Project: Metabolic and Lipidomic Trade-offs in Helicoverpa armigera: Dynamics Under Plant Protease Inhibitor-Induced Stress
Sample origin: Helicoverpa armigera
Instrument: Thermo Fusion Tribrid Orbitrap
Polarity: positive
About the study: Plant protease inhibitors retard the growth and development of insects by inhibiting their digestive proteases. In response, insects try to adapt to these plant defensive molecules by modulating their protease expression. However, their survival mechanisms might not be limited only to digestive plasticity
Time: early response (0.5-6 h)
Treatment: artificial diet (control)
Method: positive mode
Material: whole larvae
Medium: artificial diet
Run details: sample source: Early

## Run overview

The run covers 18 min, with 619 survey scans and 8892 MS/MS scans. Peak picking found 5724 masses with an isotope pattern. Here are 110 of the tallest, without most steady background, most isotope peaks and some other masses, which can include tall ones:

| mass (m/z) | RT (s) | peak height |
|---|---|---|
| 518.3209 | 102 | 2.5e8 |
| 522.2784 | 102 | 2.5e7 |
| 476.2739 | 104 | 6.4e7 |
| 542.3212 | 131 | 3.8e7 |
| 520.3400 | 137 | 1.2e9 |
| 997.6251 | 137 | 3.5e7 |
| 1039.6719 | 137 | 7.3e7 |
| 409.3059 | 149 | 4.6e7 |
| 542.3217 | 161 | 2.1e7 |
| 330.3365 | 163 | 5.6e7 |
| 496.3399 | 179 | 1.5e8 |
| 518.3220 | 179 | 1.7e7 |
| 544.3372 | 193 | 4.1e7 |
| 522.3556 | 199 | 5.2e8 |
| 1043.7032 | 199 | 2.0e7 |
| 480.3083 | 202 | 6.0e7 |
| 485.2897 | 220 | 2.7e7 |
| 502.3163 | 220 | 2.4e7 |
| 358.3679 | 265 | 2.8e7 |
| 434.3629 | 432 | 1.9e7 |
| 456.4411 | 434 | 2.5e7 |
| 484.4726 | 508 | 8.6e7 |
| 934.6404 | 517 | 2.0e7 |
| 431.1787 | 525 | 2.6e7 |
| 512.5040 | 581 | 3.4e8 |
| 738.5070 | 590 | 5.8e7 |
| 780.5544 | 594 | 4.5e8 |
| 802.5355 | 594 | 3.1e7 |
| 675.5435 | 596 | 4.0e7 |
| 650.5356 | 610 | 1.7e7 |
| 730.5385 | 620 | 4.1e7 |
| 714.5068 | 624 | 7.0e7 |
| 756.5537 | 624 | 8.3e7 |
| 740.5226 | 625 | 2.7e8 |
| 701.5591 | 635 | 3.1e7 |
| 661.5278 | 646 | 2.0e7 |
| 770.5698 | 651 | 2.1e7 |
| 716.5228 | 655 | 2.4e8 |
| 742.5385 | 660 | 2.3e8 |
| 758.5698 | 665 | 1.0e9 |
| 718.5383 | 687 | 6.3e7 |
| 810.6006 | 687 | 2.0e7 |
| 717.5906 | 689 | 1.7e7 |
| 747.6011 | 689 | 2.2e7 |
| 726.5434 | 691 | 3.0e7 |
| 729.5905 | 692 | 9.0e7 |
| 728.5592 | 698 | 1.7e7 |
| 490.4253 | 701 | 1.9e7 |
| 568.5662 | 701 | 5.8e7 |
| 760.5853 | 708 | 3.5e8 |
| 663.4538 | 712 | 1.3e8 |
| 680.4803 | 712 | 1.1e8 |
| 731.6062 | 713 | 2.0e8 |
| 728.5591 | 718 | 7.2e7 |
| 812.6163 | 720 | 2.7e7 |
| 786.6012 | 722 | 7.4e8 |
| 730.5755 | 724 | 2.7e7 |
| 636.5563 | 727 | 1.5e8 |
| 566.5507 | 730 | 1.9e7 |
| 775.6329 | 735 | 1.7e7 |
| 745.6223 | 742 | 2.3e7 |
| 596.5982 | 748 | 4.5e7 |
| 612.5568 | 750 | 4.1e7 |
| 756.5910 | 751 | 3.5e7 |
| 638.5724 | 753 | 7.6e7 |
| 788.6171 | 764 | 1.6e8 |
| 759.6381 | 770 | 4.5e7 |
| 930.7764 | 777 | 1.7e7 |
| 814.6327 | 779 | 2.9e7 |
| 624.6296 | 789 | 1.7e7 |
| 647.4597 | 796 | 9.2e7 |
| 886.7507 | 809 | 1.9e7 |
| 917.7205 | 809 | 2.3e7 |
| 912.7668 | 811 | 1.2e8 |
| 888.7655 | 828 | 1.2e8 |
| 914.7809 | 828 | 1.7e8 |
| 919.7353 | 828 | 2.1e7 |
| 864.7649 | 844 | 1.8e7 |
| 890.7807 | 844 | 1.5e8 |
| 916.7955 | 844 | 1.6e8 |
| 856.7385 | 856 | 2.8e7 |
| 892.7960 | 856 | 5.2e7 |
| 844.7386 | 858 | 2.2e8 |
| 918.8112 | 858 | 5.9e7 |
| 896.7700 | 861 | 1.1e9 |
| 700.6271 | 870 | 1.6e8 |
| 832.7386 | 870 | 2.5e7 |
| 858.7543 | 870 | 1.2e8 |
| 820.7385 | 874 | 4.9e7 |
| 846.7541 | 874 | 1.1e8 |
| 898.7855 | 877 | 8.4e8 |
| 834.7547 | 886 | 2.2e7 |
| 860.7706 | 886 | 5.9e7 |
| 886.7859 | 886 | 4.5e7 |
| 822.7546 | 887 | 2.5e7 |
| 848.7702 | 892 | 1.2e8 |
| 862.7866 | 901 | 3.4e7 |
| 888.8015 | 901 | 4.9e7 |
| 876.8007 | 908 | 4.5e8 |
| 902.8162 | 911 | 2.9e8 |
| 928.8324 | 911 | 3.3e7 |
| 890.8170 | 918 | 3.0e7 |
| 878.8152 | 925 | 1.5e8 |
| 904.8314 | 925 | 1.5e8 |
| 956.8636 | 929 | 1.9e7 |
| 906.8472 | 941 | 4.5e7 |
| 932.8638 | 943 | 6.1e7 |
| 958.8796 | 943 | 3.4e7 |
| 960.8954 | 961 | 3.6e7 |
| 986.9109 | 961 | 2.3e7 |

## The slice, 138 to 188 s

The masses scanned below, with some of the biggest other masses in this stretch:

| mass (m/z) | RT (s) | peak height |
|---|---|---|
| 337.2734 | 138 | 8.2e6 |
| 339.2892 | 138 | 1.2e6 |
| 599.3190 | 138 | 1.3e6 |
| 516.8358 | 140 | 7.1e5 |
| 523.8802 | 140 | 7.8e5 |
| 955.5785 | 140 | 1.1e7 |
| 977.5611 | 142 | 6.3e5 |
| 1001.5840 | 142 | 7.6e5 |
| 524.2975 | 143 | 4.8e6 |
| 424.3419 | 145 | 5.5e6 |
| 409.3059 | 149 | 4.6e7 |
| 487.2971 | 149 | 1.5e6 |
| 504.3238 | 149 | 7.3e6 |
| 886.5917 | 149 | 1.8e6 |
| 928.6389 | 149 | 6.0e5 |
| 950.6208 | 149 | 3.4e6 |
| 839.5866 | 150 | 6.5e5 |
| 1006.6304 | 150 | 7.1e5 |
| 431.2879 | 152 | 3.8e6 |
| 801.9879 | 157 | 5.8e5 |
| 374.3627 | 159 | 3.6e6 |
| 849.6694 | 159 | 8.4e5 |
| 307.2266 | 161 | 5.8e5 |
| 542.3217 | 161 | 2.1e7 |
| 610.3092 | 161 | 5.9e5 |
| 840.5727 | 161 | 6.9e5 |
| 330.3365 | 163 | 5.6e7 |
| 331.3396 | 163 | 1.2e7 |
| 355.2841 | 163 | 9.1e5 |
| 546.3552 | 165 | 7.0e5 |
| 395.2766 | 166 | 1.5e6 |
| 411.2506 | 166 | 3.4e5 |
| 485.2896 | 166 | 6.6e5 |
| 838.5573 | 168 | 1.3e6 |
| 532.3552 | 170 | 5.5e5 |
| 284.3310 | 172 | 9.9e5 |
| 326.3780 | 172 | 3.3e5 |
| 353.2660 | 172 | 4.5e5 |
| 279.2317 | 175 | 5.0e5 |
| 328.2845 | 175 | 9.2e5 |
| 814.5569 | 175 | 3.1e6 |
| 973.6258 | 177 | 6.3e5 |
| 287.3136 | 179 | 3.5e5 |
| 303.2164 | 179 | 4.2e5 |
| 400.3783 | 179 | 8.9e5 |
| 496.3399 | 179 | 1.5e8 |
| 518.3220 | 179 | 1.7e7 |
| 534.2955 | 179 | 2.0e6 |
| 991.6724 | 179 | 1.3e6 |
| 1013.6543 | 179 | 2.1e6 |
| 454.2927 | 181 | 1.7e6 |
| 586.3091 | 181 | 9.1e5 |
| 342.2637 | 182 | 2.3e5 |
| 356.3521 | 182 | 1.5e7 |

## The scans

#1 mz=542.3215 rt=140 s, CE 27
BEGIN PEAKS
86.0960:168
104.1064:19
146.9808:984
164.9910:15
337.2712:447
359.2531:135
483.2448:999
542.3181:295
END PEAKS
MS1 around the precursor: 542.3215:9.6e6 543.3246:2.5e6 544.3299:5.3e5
Ion formula C26H50NNaO7P+; adduct and structure open. Estimated probability 0.96. Likely class: Glycerophospholipids.
Fragment ions: m/z 86.0960 C5H12N+ | m/z 146.9808 C2H5NaO4P+ | m/z 337.2712 C21H37O3+ | m/z 359.2531 C21H36NaO3+ | m/z 483.2448 C23H41NaO7P+ | m/z 542.3181 C26H50NNaO7P+ precursor

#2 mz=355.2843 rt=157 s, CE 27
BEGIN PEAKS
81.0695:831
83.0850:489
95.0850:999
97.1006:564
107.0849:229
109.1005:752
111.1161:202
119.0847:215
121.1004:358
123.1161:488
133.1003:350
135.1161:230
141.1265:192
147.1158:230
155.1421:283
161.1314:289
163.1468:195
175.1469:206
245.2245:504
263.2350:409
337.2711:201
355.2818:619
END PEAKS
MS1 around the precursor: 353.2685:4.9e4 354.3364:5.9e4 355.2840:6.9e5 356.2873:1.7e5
Ion formula C21H39O4+; adduct and structure open. Estimated probability 1.00.
Fragment ions: m/z 81.0695 C6H9+ | m/z 83.0850 C6H11+ | m/z 95.0850 C7H11+ | m/z 97.1006 C7H13+ | m/z 107.0849 C8H11+ | m/z 109.1005 C8H13+ | m/z 111.1161 C8H15+ | m/z 119.0847 C9H11+ | m/z 121.1004 C9H13+ | m/z 123.1161 C9H15+ | m/z 133.1003 C10H13+ | m/z 135.1161 C10H15+ | m/z 141.1265 C9H17O+ | m/z 147.1158 C11H15+ | m/z 155.1421 C10H19O+ | m/z 161.1314 C12H17+ | m/z 163.1468 C12H19+ | m/z 175.1469 C13H19+ | m/z 245.2245 C18H29+ | m/z 263.2350 C18H31O+ | m/z 337.2711 C21H37O3+ | m/z 355.2818 C21H39O4+ precursor

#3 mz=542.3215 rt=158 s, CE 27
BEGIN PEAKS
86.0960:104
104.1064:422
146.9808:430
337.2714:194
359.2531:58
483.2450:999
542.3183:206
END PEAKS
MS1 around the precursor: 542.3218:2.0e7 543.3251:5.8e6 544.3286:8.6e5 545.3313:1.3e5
Ion formula C26H50NNaO7P+; adduct and structure open. Estimated probability 0.99. Likely class: Glycerophospholipids.
Fragment ions: m/z 86.0960 C5H12N+ | m/z 104.1064 C5H14NO+ | m/z 146.9808 C2H5NaO4P+ | m/z 337.2714 C21H37O3+ | m/z 359.2531 C21H36NaO3+ | m/z 483.2450 C23H41NaO7P+ | m/z 542.3183 C26H50NNaO7P+ precursor

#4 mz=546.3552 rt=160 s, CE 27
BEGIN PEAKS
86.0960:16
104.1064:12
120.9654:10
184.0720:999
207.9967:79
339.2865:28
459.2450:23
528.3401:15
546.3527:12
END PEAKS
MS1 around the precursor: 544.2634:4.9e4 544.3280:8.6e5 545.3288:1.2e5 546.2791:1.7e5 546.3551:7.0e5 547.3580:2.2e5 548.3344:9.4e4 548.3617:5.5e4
Ion formula C28H53NO7P+; adduct and structure open. Estimated probability 0.99. Likely class: Glycerophospholipids.
Fragment ions: m/z 184.0720 C5H15NO4P+ | m/z 546.3527 C28H53NO7P+ precursor

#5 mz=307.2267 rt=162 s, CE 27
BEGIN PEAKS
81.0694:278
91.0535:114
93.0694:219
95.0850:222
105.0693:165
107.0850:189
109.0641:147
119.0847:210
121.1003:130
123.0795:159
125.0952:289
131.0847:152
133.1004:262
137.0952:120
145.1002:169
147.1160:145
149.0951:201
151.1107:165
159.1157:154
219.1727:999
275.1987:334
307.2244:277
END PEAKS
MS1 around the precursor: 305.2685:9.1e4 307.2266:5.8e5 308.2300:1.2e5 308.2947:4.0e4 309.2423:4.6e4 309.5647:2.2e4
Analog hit: FA 18:2;O3 | [M+H-2H2O]+ | delta +14.0157 | +CH2. That gives C19H31O3+. The link is tentative.
Fragment ions: m/z 81.0694 C6H9+ | m/z 91.0535 C7H7+ | m/z 93.0694 C7H9+ | m/z 95.0850 C7H11+ | m/z 105.0693 C8H9+ | m/z 107.0850 C8H11+ | m/z 109.0641 C7H9O+ | m/z 119.0847 C9H11+ | m/z 121.1003 C9H13+ | m/z 123.0795 C8H11O+ | m/z 125.0952 C8H13O+ | m/z 131.0847 C10H11+ | m/z 133.1004 C10H13+ | m/z 137.0952 C9H13O+ | m/z 145.1002 C11H13+ | m/z 147.1160 C11H15+ | m/z 149.0951 C10H13O+ | m/z 151.1107 C10H15O+ | m/z 159.1157 C12H15+ | m/z 275.1987 C18H27O2+ | m/z 307.2244 C19H31O3+ precursor

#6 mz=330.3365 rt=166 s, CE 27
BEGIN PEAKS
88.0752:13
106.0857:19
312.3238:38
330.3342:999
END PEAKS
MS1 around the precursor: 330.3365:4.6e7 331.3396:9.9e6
Ion formula C20H44NO2+; adduct and structure open. Estimated probability 1.00.
Fragment ions: m/z 312.3238 C20H42NO+ | m/z 330.3342 C20H44NO2+ precursor

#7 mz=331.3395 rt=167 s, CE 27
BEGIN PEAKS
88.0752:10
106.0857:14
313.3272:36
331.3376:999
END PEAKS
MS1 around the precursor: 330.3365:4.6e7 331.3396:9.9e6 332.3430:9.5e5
Ion formula C20H44NO2+; adduct and structure open. The selected precursor is its M+1 isotope peak.

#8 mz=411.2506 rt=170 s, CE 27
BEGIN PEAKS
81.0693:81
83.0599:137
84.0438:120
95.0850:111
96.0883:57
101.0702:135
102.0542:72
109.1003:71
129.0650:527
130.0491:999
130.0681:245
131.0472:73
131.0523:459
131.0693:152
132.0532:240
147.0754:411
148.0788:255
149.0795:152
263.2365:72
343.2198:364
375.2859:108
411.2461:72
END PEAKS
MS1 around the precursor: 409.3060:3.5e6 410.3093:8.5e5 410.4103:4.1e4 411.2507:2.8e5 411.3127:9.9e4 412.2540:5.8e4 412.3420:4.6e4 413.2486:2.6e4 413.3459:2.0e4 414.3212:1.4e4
By mass alone: 147.0754 C5H11N2O3+, 131.0693 C6H11O3+, 130.0491 C5H8NO3+, 129.0650 C5H9N2O2+, 109.1003 C8H13+, 102.0542 C4H8NO2+, 101.0702 C4H9N2O+, 95.0850 C7H11+, 84.0438 C4H6NO+, 83.0599 C4H7N2+, 81.0693 C6H9+. Formula: undetermined. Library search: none.

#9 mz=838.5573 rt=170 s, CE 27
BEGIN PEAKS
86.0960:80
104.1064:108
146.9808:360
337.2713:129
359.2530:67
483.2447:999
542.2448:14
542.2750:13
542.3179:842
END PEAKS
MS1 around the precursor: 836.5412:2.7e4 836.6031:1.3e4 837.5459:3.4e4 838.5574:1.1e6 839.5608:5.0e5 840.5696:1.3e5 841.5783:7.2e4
By mass alone: 104.1064 C5H14NO+, 86.0960 C5H12N+. Formula: undetermined. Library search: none.

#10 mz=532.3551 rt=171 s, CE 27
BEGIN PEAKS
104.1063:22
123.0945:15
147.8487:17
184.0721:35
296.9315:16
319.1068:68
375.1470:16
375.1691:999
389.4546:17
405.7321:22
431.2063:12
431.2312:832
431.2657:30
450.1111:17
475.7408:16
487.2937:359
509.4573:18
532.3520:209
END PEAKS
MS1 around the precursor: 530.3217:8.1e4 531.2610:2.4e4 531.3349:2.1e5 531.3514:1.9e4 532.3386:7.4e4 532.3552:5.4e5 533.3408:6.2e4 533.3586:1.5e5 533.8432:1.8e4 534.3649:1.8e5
Precursor loses C2H7N to 487.2937. Formula candidates: C31H51NO4P+, score 0.82. The first would be C31H50NO4P as [M+H]+. If C31H51NO4P+: fragments: 487.2937 C29H44O4P+, 431.2312 C25H36O4P+, 375.1691 C21H28O4P+, 319.1068 C17H20O4P+. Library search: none.

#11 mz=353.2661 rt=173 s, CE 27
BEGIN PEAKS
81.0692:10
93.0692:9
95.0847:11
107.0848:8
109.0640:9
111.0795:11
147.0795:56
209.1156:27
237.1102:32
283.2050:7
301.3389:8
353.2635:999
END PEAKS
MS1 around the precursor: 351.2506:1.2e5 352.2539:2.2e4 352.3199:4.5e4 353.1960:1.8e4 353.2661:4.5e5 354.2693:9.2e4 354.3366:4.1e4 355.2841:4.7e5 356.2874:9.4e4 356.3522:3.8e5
By mass alone: 111.0795 C7H11O+, 109.0640 C7H9O+, 107.0848 C8H11+, 95.0847 C7H11+, 93.0692 C7H9+, 81.0692 C6H9+. Formula: undetermined. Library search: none.

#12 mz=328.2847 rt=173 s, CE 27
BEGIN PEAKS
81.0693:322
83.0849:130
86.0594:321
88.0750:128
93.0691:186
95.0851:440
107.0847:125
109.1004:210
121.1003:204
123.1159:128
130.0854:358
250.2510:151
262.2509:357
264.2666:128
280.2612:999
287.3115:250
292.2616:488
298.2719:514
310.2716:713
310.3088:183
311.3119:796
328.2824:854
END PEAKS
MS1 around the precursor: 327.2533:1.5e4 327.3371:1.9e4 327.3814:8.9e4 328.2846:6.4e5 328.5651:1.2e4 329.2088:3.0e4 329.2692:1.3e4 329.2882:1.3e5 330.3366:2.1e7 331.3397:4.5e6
Best ion formula, uncertain: C19H38NO3+. Estimated probability 0.90.
Fragment ions: m/z 81.0693 C6H9+ | m/z 83.0849 C6H11+ | m/z 86.0594 C4H8NO+ | m/z 88.0750 C4H10NO+ | m/z 93.0691 C7H9+ | m/z 95.0851 C7H11+ | m/z 107.0847 C8H11+ | m/z 109.1004 C8H13+ | m/z 121.1003 C9H13+ | m/z 123.1159 C9H15+ | m/z 130.0854 C6H12NO2+ | m/z 250.2510 C17H32N+ | m/z 262.2509 C18H32N+ | m/z 264.2666 C18H34N+ | m/z 280.2612 C18H34NO+ | m/z 292.2616 C19H34NO+ | m/z 298.2719 C18H36NO2+ | m/z 310.2716 C19H36NO2+ | m/z 328.2824 C19H38NO3+ precursor

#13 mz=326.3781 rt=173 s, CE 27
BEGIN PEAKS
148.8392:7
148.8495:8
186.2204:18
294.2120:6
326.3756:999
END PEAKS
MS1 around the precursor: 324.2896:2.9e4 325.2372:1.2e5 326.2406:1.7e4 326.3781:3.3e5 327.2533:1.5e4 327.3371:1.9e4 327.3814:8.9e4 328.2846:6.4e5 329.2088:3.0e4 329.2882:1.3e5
Didecyl-dimethylammonium, CCCCCCCCCC[N+](C)(C)CCCCCCCCCC or a close isomer (C22H48N, [M]+).

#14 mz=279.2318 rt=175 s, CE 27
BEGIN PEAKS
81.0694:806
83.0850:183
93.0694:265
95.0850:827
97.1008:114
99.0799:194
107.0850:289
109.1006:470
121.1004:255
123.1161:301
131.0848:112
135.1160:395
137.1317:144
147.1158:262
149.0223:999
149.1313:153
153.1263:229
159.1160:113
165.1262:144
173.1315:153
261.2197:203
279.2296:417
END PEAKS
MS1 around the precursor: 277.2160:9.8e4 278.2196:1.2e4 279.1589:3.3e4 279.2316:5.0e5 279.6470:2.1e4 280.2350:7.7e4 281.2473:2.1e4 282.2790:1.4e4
Ion formula C18H31O2+; adduct and structure open. Estimated probability 1.00. Likely class: Fatty Acyls. May be an in-source fragment.
Fragment ions: m/z 81.0694 C6H9+ | m/z 83.0850 C6H11+ | m/z 93.0694 C7H9+ | m/z 95.0850 C7H11+ | m/z 97.1008 C7H13+ | m/z 99.0799 C6H11O+ | m/z 107.0850 C8H11+ | m/z 109.1006 C8H13+ | m/z 121.1004 C9H13+ | m/z 123.1161 C9H15+ | m/z 131.0848 C10H11+ | m/z 135.1160 C10H15+ | m/z 137.1317 C10H17+ | m/z 147.1158 C11H15+ | m/z 149.1313 C11H17+ | m/z 153.1263 C10H17O+ | m/z 165.1262 C11H17O+ | m/z 261.2197 C18H29O+ | m/z 279.2296 C18H31O2+ precursor

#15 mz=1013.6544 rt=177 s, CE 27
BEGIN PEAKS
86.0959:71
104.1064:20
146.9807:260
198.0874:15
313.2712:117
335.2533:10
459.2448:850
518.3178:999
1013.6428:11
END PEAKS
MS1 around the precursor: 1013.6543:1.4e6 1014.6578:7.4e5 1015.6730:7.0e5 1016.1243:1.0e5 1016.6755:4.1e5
Ion formula C48H100N2NaO14P2+; adduct and structure open. Estimated probability 0.99. Likely class: Glycerophospholipids.
Fragment ions: m/z 86.0959 C5H12N+ | m/z 146.9807 C2H5NaO4P+ | m/z 518.3178 C24H50NNaO7P+ | m/z 1013.6428 C48H100N2NaO14P2+ precursor

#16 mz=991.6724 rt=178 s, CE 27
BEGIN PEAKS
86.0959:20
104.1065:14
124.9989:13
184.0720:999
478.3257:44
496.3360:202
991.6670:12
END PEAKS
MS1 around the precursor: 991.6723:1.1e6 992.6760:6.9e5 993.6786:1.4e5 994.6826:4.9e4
Ion formula C48H101N2O14P2+; adduct and structure open. Estimated probability 0.99. Likely class: Glycerophospholipids.
Fragment ions: m/z 184.0720 C5H15NO4P+ | m/z 478.3257 C24H49NO6P+ | m/z 496.3360 C24H51NO7P+ | m/z 991.6670 C48H101N2O14P2+ precursor

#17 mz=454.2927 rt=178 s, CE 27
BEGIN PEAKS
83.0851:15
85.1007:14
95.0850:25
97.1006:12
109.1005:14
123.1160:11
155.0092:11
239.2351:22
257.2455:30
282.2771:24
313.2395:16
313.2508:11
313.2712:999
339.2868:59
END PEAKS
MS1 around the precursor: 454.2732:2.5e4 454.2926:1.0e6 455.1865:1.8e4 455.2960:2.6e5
[M+H]+ of LPE 16:0, C21H44NO7P (rule-based lipid annotation). Branching and the place of the chain on the backbone are not determined.
Fragment ions: m/z 313.2712 C19H37O3+

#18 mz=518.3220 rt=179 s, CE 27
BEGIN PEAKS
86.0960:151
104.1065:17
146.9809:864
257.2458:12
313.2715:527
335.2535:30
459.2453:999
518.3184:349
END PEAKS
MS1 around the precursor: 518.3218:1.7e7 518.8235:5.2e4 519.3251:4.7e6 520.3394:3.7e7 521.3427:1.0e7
Ion formula C24H50NNaO7P+; adduct and structure open. Estimated probability 1.00.
Fragment ions: m/z 86.0960 C5H12N+ | m/z 146.9809 C2H5NaO4P+ | m/z 313.2715 C19H37O3+ | m/z 459.2453 C21H41NaO7P+ | m/z 518.3184 C24H50NNaO7P+ precursor

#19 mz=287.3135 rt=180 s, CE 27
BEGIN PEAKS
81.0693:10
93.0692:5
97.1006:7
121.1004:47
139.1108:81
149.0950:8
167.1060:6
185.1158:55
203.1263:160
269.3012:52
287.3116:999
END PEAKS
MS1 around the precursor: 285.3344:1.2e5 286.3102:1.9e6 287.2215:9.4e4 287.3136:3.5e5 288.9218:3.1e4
Best ion formula, uncertain: C18H40NO+. The selected precursor is its M+1 isotope peak.

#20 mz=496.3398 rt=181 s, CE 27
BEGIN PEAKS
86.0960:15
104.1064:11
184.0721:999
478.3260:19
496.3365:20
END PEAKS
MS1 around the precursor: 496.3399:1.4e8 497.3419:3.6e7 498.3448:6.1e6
Elutes with scan 18, and the two masses fit one molecule, C24H50NO7P, as [M+Na]+ there and [M+H]+ here. That would make the ion C24H51NO7P+.
Fragment ions: m/z 184.0721 C5H15NO4P+ | m/z 496.3365 C24H51NO7P+ precursor

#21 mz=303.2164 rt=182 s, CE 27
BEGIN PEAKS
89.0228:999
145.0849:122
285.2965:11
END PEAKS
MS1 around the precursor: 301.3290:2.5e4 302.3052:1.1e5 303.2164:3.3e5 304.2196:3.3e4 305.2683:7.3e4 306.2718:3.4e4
Ion formula C16H31O5+; adduct and structure open. Estimated probability 0.96.
Fragment ions: m/z 89.0228 C3H5O3+ | m/z 145.0849 C7H13O3+

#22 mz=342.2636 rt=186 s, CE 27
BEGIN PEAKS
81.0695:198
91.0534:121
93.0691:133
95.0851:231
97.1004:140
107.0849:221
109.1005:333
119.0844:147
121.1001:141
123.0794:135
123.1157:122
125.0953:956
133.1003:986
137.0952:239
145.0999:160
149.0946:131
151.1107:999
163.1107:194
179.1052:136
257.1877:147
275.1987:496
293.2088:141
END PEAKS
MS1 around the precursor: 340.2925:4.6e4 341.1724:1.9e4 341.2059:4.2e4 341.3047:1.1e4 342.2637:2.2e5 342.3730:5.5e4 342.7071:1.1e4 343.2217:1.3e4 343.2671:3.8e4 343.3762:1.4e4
Ion formula C19H36NO4+; adduct and structure open. Estimated probability 0.99. Likely class: Fatty Acyls.
Fragment ions: m/z 81.0695 C6H9+ | m/z 91.0534 C7H7+ | m/z 93.0691 C7H9+ | m/z 95.0851 C7H11+ | m/z 97.1004 C7H13+ | m/z 107.0849 C8H11+ | m/z 109.1005 C8H13+ | m/z 119.0844 C9H11+ | m/z 121.1001 C9H13+ | m/z 123.0794 C8H11O+ | m/z 123.1157 C9H15+ | m/z 125.0953 C8H13O+ | m/z 133.1003 C10H13+ | m/z 137.0952 C9H13O+ | m/z 145.0999 C11H13+ | m/z 149.0946 C10H13O+ | m/z 151.1107 C10H15O+ | m/z 163.1107 C11H15O+ | m/z 179.1052 C11H15O2+ | m/z 257.1877 C18H25O+ | m/z 275.1987 C18H27O2+ | m/z 293.2088 C18H29O3+

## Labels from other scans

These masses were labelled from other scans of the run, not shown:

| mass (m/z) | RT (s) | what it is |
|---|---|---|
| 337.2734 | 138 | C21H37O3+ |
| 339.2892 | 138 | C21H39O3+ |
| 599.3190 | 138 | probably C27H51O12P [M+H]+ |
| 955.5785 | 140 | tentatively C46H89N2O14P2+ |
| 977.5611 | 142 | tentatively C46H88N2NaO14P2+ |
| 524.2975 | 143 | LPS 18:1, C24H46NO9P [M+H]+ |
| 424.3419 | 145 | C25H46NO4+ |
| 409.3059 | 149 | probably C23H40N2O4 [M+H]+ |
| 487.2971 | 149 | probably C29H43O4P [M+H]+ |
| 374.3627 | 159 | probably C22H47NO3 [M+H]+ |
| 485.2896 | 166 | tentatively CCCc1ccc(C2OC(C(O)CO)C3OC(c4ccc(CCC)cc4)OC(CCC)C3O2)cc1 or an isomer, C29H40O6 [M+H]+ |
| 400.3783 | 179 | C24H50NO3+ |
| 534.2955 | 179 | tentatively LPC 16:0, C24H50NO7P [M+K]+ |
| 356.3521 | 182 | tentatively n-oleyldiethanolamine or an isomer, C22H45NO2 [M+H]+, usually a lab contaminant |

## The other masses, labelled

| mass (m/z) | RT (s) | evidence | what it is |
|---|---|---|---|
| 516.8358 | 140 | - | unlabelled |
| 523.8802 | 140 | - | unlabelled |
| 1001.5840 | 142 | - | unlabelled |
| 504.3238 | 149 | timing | probably [M+NH4]+ of the molecule that gives 487.2971 (C29H43O4P) |
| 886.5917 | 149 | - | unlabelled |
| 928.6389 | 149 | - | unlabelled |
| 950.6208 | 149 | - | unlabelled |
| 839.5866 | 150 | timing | probably [2M+Na]+ of the molecule that gives 409.3059 (C23H40N2O4) |
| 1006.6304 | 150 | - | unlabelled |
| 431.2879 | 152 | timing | probably [M+Na]+ of the molecule that gives 409.3059 (C23H40N2O4) |
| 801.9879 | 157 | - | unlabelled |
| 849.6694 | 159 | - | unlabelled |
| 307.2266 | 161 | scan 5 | C19H31O3+ |
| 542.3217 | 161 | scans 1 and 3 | C26H50NNaO7P+ |
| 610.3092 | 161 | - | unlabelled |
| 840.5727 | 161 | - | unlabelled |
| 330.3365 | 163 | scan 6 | C20H44NO2+ |
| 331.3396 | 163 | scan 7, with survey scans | probably an isotope peak of 330.3365 |
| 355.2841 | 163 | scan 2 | C21H39O4+ |
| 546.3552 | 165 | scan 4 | C28H53NO7P+ |
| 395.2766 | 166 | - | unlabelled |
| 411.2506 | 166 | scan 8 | unlabelled |
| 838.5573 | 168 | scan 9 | unlabelled |
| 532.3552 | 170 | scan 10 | unlabelled |
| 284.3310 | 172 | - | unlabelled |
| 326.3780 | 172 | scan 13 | likely Didecyl-dimethylammonium or an isomer, C22H48N [M]+, usually a lab contaminant |
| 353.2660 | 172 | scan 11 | unlabelled |
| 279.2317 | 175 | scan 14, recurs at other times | C18H31O2+ (perhaps background, or a peak's tail) |
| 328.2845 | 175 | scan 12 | tentatively C19H38NO3+ |
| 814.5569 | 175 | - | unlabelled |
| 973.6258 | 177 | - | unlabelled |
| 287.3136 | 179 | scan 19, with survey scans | probably an isotope peak of 286.3102 |
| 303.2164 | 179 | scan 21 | C16H31O5+ |
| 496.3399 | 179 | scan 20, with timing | probably [M+H]+ of the molecule that gives 534.2955 (tentatively LPC 16:0) |
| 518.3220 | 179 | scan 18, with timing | probably [M+Na]+ of the molecule that gives 534.2955 (tentatively LPC 16:0) |
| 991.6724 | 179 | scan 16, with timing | probably [2M+H]+ of the molecule that gives 534.2955 (tentatively LPC 16:0) |
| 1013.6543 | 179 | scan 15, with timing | probably [2M+Na]+ of the molecule that gives 534.2955 (tentatively LPC 16:0) |
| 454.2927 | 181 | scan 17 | LPE 16:0, C21H44NO7P [M+H]+ |
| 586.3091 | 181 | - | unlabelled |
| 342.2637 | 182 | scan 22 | C19H36NO4+ |

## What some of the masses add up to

- At 149 s, 3 masses probably come from one molecule, C23H40N2O4: 409.3059 [M+H]+, 431.2879 [M+Na]+ and 839.5866 [2M+Na]+.
- At 149 s, 2 masses probably come from one molecule, C29H43O4P: 487.2971 [M+H]+ and 504.3238 [M+NH4]+.
- At 179 s, 5 masses probably come from one molecule, tentatively LPC 16:0 (C24H50NO7P): 534.2955 [M+K]+, 496.3399 [M+H]+, 518.3220 [M+Na]+, 991.6724 [2M+H]+ and 1013.6543 [2M+Na]+.